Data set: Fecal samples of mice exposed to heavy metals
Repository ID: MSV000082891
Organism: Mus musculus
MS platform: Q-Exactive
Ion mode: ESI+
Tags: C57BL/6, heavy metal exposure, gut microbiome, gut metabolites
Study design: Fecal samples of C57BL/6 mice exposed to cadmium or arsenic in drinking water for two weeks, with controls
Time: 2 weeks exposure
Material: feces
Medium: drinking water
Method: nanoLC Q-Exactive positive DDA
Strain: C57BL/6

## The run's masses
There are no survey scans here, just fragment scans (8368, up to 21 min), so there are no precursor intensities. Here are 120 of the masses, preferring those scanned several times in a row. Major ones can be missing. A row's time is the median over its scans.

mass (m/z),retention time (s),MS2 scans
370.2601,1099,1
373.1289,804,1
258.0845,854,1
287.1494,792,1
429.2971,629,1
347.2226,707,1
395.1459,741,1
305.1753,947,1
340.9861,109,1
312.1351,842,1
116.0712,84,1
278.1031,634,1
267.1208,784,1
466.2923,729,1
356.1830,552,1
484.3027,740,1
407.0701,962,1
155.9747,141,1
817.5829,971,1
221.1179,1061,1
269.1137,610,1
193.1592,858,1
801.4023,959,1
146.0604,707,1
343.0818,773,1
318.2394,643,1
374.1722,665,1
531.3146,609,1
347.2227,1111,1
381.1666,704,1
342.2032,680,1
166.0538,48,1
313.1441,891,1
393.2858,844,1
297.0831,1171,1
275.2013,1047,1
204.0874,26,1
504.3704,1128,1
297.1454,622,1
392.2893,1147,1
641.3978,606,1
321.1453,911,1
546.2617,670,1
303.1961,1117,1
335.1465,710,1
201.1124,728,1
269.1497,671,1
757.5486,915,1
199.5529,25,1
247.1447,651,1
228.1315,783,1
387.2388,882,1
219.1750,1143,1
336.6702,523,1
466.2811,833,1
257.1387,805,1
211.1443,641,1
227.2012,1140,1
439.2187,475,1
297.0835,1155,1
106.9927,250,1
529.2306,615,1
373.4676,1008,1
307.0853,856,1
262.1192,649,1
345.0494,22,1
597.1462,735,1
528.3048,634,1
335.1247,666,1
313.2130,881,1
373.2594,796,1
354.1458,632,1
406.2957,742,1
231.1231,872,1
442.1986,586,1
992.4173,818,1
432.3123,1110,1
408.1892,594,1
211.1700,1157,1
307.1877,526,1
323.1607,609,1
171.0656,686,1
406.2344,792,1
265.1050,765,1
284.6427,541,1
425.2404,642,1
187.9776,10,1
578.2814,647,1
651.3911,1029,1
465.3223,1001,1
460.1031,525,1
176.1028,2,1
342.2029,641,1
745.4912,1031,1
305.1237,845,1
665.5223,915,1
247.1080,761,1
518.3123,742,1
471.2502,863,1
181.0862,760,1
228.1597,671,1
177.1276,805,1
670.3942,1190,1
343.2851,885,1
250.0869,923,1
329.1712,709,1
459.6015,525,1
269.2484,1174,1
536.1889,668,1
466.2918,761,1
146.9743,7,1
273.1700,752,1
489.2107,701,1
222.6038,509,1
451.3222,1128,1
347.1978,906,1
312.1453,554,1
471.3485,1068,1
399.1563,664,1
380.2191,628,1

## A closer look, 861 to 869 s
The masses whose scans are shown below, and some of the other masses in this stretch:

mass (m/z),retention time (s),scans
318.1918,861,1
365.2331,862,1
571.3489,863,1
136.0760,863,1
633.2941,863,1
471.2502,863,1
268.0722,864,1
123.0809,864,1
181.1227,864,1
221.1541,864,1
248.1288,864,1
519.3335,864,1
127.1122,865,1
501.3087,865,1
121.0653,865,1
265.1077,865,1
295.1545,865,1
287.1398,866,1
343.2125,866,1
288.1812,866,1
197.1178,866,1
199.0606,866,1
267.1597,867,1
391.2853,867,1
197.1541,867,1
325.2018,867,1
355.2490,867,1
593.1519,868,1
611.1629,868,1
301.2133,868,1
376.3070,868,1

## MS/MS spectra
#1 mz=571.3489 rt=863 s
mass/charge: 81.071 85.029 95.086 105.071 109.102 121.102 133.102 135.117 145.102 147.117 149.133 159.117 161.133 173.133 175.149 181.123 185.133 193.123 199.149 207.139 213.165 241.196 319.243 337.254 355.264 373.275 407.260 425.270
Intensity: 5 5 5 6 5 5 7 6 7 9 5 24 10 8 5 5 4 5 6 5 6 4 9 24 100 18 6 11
Likely formula C30H50O10 ([M+H]+, ion C30H51O10+). Much of the strong signal is not assigned to this ion.

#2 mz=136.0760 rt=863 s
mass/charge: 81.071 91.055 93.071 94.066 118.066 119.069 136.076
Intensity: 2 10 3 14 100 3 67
Ion formula C8H10NO+; adduct and structure open. Confidence 1.00.
Peak assignments: 91.055 C7H7+; 94.066 C6H8N+; 118.066 C8H8N+; 136.076 C8H10NO+ (precursor)

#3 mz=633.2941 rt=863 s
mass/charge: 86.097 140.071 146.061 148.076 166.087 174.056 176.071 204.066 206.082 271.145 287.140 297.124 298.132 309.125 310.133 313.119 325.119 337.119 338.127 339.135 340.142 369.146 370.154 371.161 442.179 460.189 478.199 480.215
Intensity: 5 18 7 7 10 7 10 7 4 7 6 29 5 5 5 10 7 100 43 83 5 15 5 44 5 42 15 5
Tentatively C=CC1=C(C)C(Cc2[nH]c(C3c4[nH]c(CC5NC(=O)C(C)=C5CCO)c(C)c4C(=O)C3C(=O)OC)c(CCC(=O)O)c2C)NC1=O or a related isomer (C34H40N4O8, [M+H]+). Confidence 0.51. Class: Tetrapyrroles and derivatives.
Peak assignments: 86.097 C5H12N+; 140.071 C7H10NO2+; 146.061 C9H8NO+; 148.076 C9H10NO+; 166.087 C9H12NO2+; 174.056 C10H8NO2+; 176.071 C10H10NO2+; 204.066 C11H10NO3+; 206.082 C11H12NO3+; 271.145 C16H19N2O2+; 287.140 C16H19N2O3+; 297.124 C17H17N2O3+; 298.132 C14H20NO6+; 309.125 C18H17N2O3+; 313.119 C17H17N2O4+; 325.119 C18H17N2O4+; 337.119 C19H17N2O4+; 338.127 C19H18N2O4+•; 339.135 C19H19N2O4+; 340.142 C16H22NO7+; 369.146 C20H21N2O5+; 371.161 C20H23N2O5+; 442.179 C26H24N3O4+; 460.189 C26H26N3O5+; 478.199 C26H28N3O6+; 480.215 C26H30N3O6+
Possible structures for C34H40N4O8 [M+H]+ (probability): C=CC1=C(C)C(Cc2[nH]c(C3c4[nH]c(CC5NC(=O)C(C)=C5CCO)c(C)c4C(=O)C3C(=O)OC)c(CCC(=O)O)c2C)NC1=O, p=0.39; other, p=0.61

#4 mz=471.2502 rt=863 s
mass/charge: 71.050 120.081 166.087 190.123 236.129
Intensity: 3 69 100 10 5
Ion formula C26H35N2O6+; adduct and structure open. Confidence 1.00. Class: Carboxylic acids and derivatives.
Peak assignments: 120.081 C8H10N+; 166.087 C9H12NO2+; 190.123 C12H16NO+; 236.129 C13H18NO3+

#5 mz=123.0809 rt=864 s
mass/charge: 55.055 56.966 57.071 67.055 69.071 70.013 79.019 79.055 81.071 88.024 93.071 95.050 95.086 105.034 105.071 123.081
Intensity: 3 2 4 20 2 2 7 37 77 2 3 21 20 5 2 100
Ion formula C8H11O+; adduct and structure open. Confidence 1.00.
Peak assignments: 57.071 C4H9+; 67.055 C5H7+; 79.019 C5H3O+; 79.055 C6H7+; 81.071 C6H9+; 93.071 C7H9+; 95.050 C6H7O+; 95.086 C7H11+; 123.081 C8H11O+ (precursor)

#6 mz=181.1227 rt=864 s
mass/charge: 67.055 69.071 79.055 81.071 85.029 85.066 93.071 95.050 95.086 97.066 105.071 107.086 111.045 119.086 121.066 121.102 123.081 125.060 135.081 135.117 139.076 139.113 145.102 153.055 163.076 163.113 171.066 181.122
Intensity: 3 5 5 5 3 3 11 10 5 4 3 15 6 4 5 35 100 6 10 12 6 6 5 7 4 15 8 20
Ion formula C11H17O2+; adduct and structure open. Confidence 1.00.
Peak assignments: 69.071 C5H9+; 79.055 C6H7+; 81.071 C6H9+; 93.071 C7H9+; 95.050 C6H7O+; 95.086 C7H11+; 107.086 C8H11+; 111.045 C6H7O2+; 121.066 C8H9O+; 121.102 C9H13+; 123.081 C8H11O+; 125.060 C7H9O2+; 135.081 C9H11O+; 135.117 C10H15+; 139.076 C8H11O2+; 139.113 C9H15O+; 145.102 C11H13+; 163.113 C11H15O+; 181.122 C11H17O2+ (precursor)

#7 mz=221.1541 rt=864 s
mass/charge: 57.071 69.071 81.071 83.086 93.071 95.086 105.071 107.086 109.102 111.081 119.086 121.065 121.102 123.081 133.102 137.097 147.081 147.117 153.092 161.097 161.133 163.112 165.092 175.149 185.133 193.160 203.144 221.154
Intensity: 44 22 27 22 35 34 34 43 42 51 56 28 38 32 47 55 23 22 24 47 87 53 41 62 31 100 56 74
Ion formula C14H21O2+; adduct and structure open. Confidence 1.00.
Peak assignments: 57.071 C4H9+; 69.071 C5H9+; 81.071 C6H9+; 83.086 C6H11+; 93.071 C7H9+; 95.086 C7H11+; 105.071 C8H9+; 107.086 C8H11+; 109.102 C8H13+; 111.081 C7H11O+; 119.086 C9H11+; 121.065 C8H9O+; 121.102 C9H13+; 123.081 C8H11O+; 133.102 C10H13+; 137.097 C9H13O+; 147.081 C10H11O+; 147.117 C11H15+; 153.092 C9H13O2+; 161.097 C11H13O+; 161.133 C12H17+; 163.112 C11H15O+; 165.092 C10H13O2+; 175.149 C13H19+; 185.133 C14H17+; 193.160 C13H21O+; 203.144 C14H19O+; 221.154 C14H21O2+ (precursor)

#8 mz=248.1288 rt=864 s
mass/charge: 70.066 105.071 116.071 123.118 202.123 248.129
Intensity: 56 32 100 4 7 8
[M+H]+ of C14H17NO3; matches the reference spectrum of O=C(O)C1CCCN1C(=O)CCc1ccccc1.
Peak assignments: 70.066 C4H8N+ pyrrolinium (proline/pyrrolidine immonium); 105.071 C8H9+ (piece *CCc1ccccc1); 116.071 C5H10NO2+ (piece *N1CCCC1C(=O)O); 202.123 C13H16NO+; 248.129 C14H18NO3+ (precursor)

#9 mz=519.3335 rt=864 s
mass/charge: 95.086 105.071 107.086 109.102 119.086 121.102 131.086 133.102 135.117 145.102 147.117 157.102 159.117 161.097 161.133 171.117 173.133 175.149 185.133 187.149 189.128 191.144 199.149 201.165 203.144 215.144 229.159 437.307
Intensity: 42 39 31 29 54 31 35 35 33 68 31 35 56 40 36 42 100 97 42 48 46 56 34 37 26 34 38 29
Likely formula C30H46O7 ([M+H]+, ion C30H47O7+). Confidence 0.91.
Peak assignments: 95.086 C7H11+; 105.071 C8H9+; 107.086 C8H11+; 109.102 C8H13+; 119.086 C9H11+; 121.102 C9H13+; 131.086 C10H11+; 133.102 C10H13+; 135.117 C10H15+; 145.102 C11H13+; 147.117 C11H15+; 157.102 C12H13+; 159.117 C12H15+; 161.097 C11H13O+; 161.133 C12H17+; 171.117 C13H15+; 173.133 C13H17+; 175.149 C13H19+; 185.133 C14H17+; 187.149 C14H19+; 189.128 C13H17O+; 191.144 C13H19O+; 199.149 C15H19+; 201.165 C15H21+; 203.144 C14H19O+; 215.144 C15H19O+; 229.159 C16H21O+; 437.307 C29H41O3+

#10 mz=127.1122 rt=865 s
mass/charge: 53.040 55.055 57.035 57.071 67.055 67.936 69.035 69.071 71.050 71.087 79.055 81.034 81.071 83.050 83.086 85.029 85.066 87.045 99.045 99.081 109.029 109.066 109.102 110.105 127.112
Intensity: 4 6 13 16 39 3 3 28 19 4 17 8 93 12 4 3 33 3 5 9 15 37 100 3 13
Ion formula C8H15O+; adduct and structure open. Confidence 1.00.
Peak assignments: 55.055 C4H7+; 57.035 C3H5O+; 57.071 C4H9+; 67.055 C5H7+; 69.071 C5H9+; 71.050 C4H7O+; 71.087 C5H11+; 79.055 C6H7+; 81.071 C6H9+; 83.050 C5H7O+; 85.066 C5H9O+; 99.081 C6H11O+; 109.102 C8H13+; 127.112 C8H15O+ (precursor)

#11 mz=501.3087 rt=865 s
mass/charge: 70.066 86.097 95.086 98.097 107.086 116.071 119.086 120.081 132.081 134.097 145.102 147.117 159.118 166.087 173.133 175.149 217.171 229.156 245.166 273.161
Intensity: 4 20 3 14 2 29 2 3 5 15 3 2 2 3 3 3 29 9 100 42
Fragments with one fitting formula: 134.097 C9H12N+, 116.071 C5H10NO2+, 98.097 C6H12N+, 86.097 C5H12N+. Formula candidates: C27H41N4O5+, score 0.18. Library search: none.

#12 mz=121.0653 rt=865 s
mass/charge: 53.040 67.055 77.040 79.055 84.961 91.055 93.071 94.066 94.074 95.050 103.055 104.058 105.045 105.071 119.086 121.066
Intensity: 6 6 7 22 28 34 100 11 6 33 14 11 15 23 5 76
Ion formula C8H9O+; adduct and structure open. Confidence 1.00.
Peak assignments: 53.040 C4H5+; 67.055 C5H7+; 77.040 C6H5+; 79.055 C6H7+; 91.055 C7H7+; 93.071 C7H9+; 95.050 C6H7O+; 103.055 C8H7+; 121.066 C8H9O+ (precursor)

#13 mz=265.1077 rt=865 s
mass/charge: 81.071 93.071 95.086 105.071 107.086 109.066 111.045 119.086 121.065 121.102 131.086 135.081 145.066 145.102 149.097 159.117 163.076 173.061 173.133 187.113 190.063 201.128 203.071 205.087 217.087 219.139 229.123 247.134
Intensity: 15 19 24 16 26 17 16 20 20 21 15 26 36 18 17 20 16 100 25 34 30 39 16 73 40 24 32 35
Ion formula C14H17O5+; adduct and structure open. Confidence 0.96.
Peak assignments: 81.071 C6H9+; 93.071 C7H9+; 95.086 C7H11+; 105.071 C8H9+; 107.086 C8H11+; 109.066 C7H9O+; 111.045 C6H7O2+; 119.086 C9H11+; 121.065 C8H9O+; 121.102 C9H13+; 131.086 C10H11+; 135.081 C9H11O+; 145.066 C10H9O+; 145.102 C11H13+; 149.097 C10H13O+; 159.117 C12H15+; 163.076 C10H11O2+; 173.061 C11H9O2+; 187.113 C13H15O+; 190.063 C11H10O3+•; 203.071 C12H11O3+; 205.087 C12H13O3+; 217.087 C13H13O3+

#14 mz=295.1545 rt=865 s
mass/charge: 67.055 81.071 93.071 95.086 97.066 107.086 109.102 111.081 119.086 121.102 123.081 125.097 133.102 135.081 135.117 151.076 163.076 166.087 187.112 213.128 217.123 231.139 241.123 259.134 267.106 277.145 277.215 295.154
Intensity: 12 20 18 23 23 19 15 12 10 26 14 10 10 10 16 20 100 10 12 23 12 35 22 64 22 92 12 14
Ion formula C16H23O5+; adduct and structure open. Confidence 0.98.
Peak assignments: 67.055 C5H7+; 81.071 C6H9+; 93.071 C7H9+; 95.086 C7H11+; 97.066 C6H9O+; 107.086 C8H11+; 109.102 C8H13+; 111.081 C7H11O+; 119.086 C9H11+; 121.102 C9H13+; 123.081 C8H11O+; 125.097 C8H13O+; 133.102 C10H13+; 135.081 C9H11O+; 135.117 C10H15+; 151.076 C9H11O2+; 163.076 C10H11O2+; 187.112 C13H15O+; 213.128 C15H17O+; 217.123 C14H17O2+; 231.139 C15H19O2+; 241.123 C16H17O2+; 259.134 C16H19O3+; 277.145 C16H21O4+; 295.154 C16H23O5+ (precursor)

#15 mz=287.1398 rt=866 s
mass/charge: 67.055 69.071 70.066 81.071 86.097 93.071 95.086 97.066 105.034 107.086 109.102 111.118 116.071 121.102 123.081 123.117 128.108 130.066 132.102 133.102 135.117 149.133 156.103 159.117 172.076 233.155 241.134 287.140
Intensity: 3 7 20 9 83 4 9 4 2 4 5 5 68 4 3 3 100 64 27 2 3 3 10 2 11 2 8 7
[M+H]+ of C16H18N2O3; best candidate, uncertain: 1-[3-(1H-indol-3-yl)propanoyl]pyrrolidine-2-carboxylic acid, O=C(O)C1CCCN1C(=O)CCc1c[nH]c2ccccc12. Confidence 0.56.
Peak assignments: 69.071 C5H9+; 70.066 C4H8N+; 81.071 C6H9+; 86.097 C5H12N+; 95.086 C7H11+; 107.086 C8H11+; 109.102 C8H13+; 111.118 C8H15+; 116.071 C5H10NO2+; 128.108 C7H14NO+; 130.066 C9H8N+; 132.102 C6H14NO2+; 156.103 C8H14NO2+; 172.076 C11H10NO+; 241.134 C15H17N2O+; 287.140 C16H19N2O3+ (precursor)
Possible structures for C16H18N2O3 [M+H]+ (probability): 1-[3-(1H-indol-3-yl)propanoyl]pyrrolidine-2-carboxylic acid, O=C(O)C1CCCN1C(=O)CCc1c[nH]c2ccccc12, p=0.56; other, p=0.44

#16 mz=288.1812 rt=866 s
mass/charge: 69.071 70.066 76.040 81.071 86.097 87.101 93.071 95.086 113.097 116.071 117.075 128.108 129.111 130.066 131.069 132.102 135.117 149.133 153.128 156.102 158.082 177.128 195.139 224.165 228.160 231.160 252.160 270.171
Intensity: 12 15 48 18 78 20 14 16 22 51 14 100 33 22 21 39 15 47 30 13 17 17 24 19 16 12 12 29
Likely formula C14H25NO5 ([M+H]+, ion C14H26NO5+). Confidence 0.96. Class: Carboxylic acids and derivatives.
Peak assignments: 69.071 C5H9+; 70.066 C4H8N+; 76.040 C2H6NO2+; 81.071 C6H9+; 86.097 C5H12N+; 93.071 C7H9+; 95.086 C7H11+; 113.097 C7H13O+; 116.071 C5H10NO2+; 128.108 C7H14NO+; 130.066 C9H8N+; 132.102 C6H14NO2+; 135.117 C10H15+; 149.133 C11H17+; 153.128 C10H17O+; 156.102 C8H14NO2+; 158.082 C7H12NO3+; 177.128 C12H17O+; 195.139 C12H19O2+; 224.165 C13H22NO2+; 228.160 C12H22NO3+; 231.160 C12H23O4+; 252.160 C14H22NO3+; 270.171 C14H24NO4+

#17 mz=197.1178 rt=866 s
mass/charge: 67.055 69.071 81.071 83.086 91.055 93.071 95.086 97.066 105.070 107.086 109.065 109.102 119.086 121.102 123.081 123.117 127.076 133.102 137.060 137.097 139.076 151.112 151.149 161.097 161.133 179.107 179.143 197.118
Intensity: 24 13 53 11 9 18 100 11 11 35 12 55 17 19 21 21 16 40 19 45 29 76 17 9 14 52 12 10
Ion formula C11H17O3+; adduct and structure open. Confidence 1.00.
Peak assignments: 67.055 C5H7+; 69.071 C5H9+; 81.071 C6H9+; 83.086 C6H11+; 91.055 C7H7+; 93.071 C7H9+; 95.086 C7H11+; 97.066 C6H9O+; 105.070 C8H9+; 107.086 C8H11+; 109.065 C7H9O+; 109.102 C8H13+; 119.086 C9H11+; 121.102 C9H13+; 123.081 C8H11O+; 123.117 C9H15+; 127.076 C7H11O2+; 133.102 C10H13+; 137.060 C8H9O2+; 137.097 C9H13O+; 139.076 C8H11O2+; 151.112 C10H15O+; 161.097 C11H13O+; 179.107 C11H15O2+; 197.118 C11H17O3+ (precursor)

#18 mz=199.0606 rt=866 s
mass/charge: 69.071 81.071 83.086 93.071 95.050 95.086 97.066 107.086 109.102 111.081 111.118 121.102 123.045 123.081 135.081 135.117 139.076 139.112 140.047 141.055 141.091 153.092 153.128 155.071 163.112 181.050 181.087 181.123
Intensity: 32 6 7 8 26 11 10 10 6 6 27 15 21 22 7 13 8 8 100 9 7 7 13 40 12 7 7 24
Likely formula C9H10O5 ([M+H]+, ion C9H11O5+). Confidence 0.99.
Peak assignments: 69.071 C5H9+; 81.071 C6H9+; 83.086 C6H11+; 93.071 C7H9+; 95.050 C6H7O+; 97.066 C6H9O+; 111.081 C7H11O+; 123.045 C7H7O2+; 140.047 C7H8O3+•; 141.055 C7H9O3+; 155.071 C8H11O3+; 181.050 C9H9O4+
Possible structures for C9H10O5 [M+H]+ (probability): Syringic acid, COc1cc(C(=O)O)cc(OC)c1O, p=0.28; 3-Hydroxy-4,5-dimethoxybenzoic acid, COc1cc(C(=O)O)cc(O)c1OC, p=0.13; other, p=0.59

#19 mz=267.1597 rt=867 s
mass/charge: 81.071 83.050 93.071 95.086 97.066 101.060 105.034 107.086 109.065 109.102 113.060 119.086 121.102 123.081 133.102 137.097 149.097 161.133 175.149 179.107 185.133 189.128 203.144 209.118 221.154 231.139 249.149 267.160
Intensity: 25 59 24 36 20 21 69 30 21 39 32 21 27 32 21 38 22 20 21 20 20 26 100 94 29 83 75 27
Ion formula C15H23O4+; adduct and structure open. Confidence 0.99.
Peak assignments: 81.071 C6H9+; 83.050 C5H7O+; 93.071 C7H9+; 95.086 C7H11+; 97.066 C6H9O+; 101.060 C5H9O2+; 105.034 C7H5O+; 107.086 C8H11+; 109.065 C7H9O+; 109.102 C8H13+; 113.060 C6H9O2+; 119.086 C9H11+; 121.102 C9H13+; 123.081 C8H11O+; 133.102 C10H13+; 137.097 C9H13O+; 149.097 C10H13O+; 161.133 C12H17+; 175.149 C13H19+; 179.107 C11H15O2+; 185.133 C14H17+; 189.128 C13H17O+; 203.144 C14H19O+; 209.118 C12H17O3+; 221.154 C14H21O2+; 231.139 C15H19O2+; 249.149 C15H21O3+; 267.160 C15H23O4+ (precursor)

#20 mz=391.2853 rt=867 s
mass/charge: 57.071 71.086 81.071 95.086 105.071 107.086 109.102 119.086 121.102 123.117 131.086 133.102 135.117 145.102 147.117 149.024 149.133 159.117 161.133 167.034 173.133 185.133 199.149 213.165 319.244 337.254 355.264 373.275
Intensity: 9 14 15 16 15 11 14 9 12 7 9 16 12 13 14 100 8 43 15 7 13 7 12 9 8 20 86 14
Ion formula C24H39O4+; adduct and structure open. Confidence 1.00. Class: Steroids and steroid derivatives.
Peak assignments: 57.071 C4H9+; 71.086 C5H11+; 81.071 C6H9+; 95.086 C7H11+; 105.071 C8H9+; 107.086 C8H11+; 109.102 C8H13+; 119.086 C9H11+; 121.102 C9H13+; 123.117 C9H15+; 131.086 C10H11+; 133.102 C10H13+; 135.117 C10H15+; 145.102 C11H13+; 147.117 C11H15+; 149.024 C8H5O3+; 149.133 C11H17+; 159.117 C12H15+; 161.133 C12H17+; 167.034 C8H7O4+; 173.133 C13H17+; 185.133 C14H17+; 199.149 C15H19+; 213.165 C16H21+; 319.244 C24H31+; 337.254 C24H33O+; 355.264 C24H35O2+; 373.275 C24H37O3+

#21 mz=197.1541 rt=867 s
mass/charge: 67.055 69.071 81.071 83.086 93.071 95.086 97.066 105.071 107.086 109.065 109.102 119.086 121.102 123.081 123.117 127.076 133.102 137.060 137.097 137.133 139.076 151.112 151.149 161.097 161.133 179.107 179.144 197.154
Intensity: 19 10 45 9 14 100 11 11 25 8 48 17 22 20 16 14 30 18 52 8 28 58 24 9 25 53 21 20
Ion formula C12H21O2+; adduct and structure open. Confidence 1.00.
Peak assignments: 67.055 C5H7+; 69.071 C5H9+; 81.071 C6H9+; 83.086 C6H11+; 93.071 C7H9+; 95.086 C7H11+; 97.066 C6H9O+; 105.071 C8H9+; 107.086 C8H11+; 109.065 C7H9O+; 109.102 C8H13+; 119.086 C9H11+; 121.102 C9H13+; 123.081 C8H11O+; 123.117 C9H15+; 127.076 C7H11O2+; 133.102 C10H13+; 137.097 C9H13O+; 137.133 C10H17+; 139.076 C8H11O2+; 151.112 C10H15O+; 151.149 C11H19+; 161.133 C12H17+; 179.144 C12H19O+; 197.154 C12H21O2+ (precursor)

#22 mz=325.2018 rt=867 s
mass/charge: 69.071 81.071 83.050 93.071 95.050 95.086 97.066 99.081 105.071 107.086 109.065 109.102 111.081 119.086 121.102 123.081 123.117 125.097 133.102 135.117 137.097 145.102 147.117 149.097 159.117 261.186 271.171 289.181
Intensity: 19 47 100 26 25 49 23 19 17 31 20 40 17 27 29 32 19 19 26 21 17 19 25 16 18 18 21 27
Ion formula C18H29O5+; adduct and structure open. Confidence 1.00.
Peak assignments: 69.071 C5H9+; 81.071 C6H9+; 83.050 C5H7O+; 93.071 C7H9+; 95.050 C6H7O+; 95.086 C7H11+; 97.066 C6H9O+; 99.081 C6H11O+; 105.071 C8H9+; 107.086 C8H11+; 109.065 C7H9O+; 109.102 C8H13+; 111.081 C7H11O+; 119.086 C9H11+; 121.102 C9H13+; 123.081 C8H11O+; 123.117 C9H15+; 125.097 C8H13O+; 133.102 C10H13+; 135.117 C10H15+; 137.097 C9H13O+; 145.102 C11H13+; 147.117 C11H15+; 149.097 C10H13O+; 159.117 C12H15+; 261.186 C17H25O2+; 271.171 C18H23O2+; 289.181 C18H25O3+

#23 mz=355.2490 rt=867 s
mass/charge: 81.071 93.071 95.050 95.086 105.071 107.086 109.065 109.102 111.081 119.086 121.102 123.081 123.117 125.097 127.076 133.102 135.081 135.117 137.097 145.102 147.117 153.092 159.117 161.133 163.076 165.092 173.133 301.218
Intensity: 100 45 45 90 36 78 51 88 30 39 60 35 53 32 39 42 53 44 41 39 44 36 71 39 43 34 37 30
Tentative composition C20H35O5+. Confidence 0.72.
Peak assignments: 81.071 C6H9+; 93.071 C7H9+; 95.050 C6H7O+; 95.086 C7H11+; 105.071 C8H9+; 107.086 C8H11+; 109.065 C7H9O+; 109.102 C8H13+; 111.081 C7H11O+; 119.086 C9H11+; 121.102 C9H13+; 123.081 C8H11O+; 123.117 C9H15+; 125.097 C8H13O+; 127.076 C7H11O2+; 133.102 C10H13+; 135.081 C9H11O+; 135.117 C10H15+; 137.097 C9H13O+; 145.102 C11H13+; 147.117 C11H15+; 153.092 C9H13O2+; 159.117 C12H15+; 161.133 C12H17+; 163.076 C10H11O2+; 165.092 C10H13O2+; 173.133 C13H17+; 301.218 C20H29O2+

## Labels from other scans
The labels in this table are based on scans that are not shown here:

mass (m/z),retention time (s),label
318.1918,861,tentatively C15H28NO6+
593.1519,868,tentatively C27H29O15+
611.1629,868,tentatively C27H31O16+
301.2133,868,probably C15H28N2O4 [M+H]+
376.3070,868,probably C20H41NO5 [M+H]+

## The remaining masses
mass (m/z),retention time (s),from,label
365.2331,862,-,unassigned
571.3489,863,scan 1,probably C30H50O10 [M+H]+ (the spectrum may be mixed)
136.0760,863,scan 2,C8H10NO+
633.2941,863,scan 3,"tentatively C=CC1=C(C)C(Cc2[nH]c(C3c4[nH]c(CC5NC(=O)C(C)=C5CCO)c(C)c4C(=O)C3C(=O)OC)c(CCC(=O)O)c2C)NC1=O or an isomer, C34H40N4O8 [M+H]+"
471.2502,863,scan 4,C26H35N2O6+
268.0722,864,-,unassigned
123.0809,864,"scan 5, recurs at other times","C8H11O+ (perhaps background, or a peak's tail)"
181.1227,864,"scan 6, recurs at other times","C11H17O2+ (perhaps background, or a peak's tail)"
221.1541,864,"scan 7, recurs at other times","C14H21O2+ (perhaps background, or a peak's tail)"
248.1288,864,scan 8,"putatively O=C(O)C1CCCN1C(=O)CCc1ccccc1, C14H17NO3 [M+H]+"
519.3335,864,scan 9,probably C30H46O7 [M+H]+
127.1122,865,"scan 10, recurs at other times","C8H15O+ (perhaps background, or a peak's tail)"
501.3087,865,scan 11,unassigned
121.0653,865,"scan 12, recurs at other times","C8H9O+ (perhaps background, or a peak's tail)"
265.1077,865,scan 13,C14H17O5+
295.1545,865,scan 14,C16H23O5+
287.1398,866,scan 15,"tentatively 1-[3-(1H-indol-3-yl)propanoyl]pyrrolidine-2-carboxylic acid, C16H18N2O3 [M+H]+"
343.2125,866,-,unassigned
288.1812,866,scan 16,probably C14H25NO5 [M+H]+
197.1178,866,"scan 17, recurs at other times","C11H17O3+ (perhaps background, or a peak's tail)"
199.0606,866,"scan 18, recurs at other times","probably C9H10O5 [M+H]+ (perhaps background, or a peak's tail)"
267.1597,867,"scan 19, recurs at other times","C15H23O4+ (perhaps background, or a peak's tail)"
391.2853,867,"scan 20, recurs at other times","C24H39O4+ (perhaps background, or a peak's tail)"
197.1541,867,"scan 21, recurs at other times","C12H21O2+ (perhaps background, or a peak's tail)"
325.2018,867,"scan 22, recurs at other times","C18H29O5+ (perhaps background, or a peak's tail)"
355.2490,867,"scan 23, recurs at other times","tentatively C20H35O5+ (perhaps background, or a peak's tail)"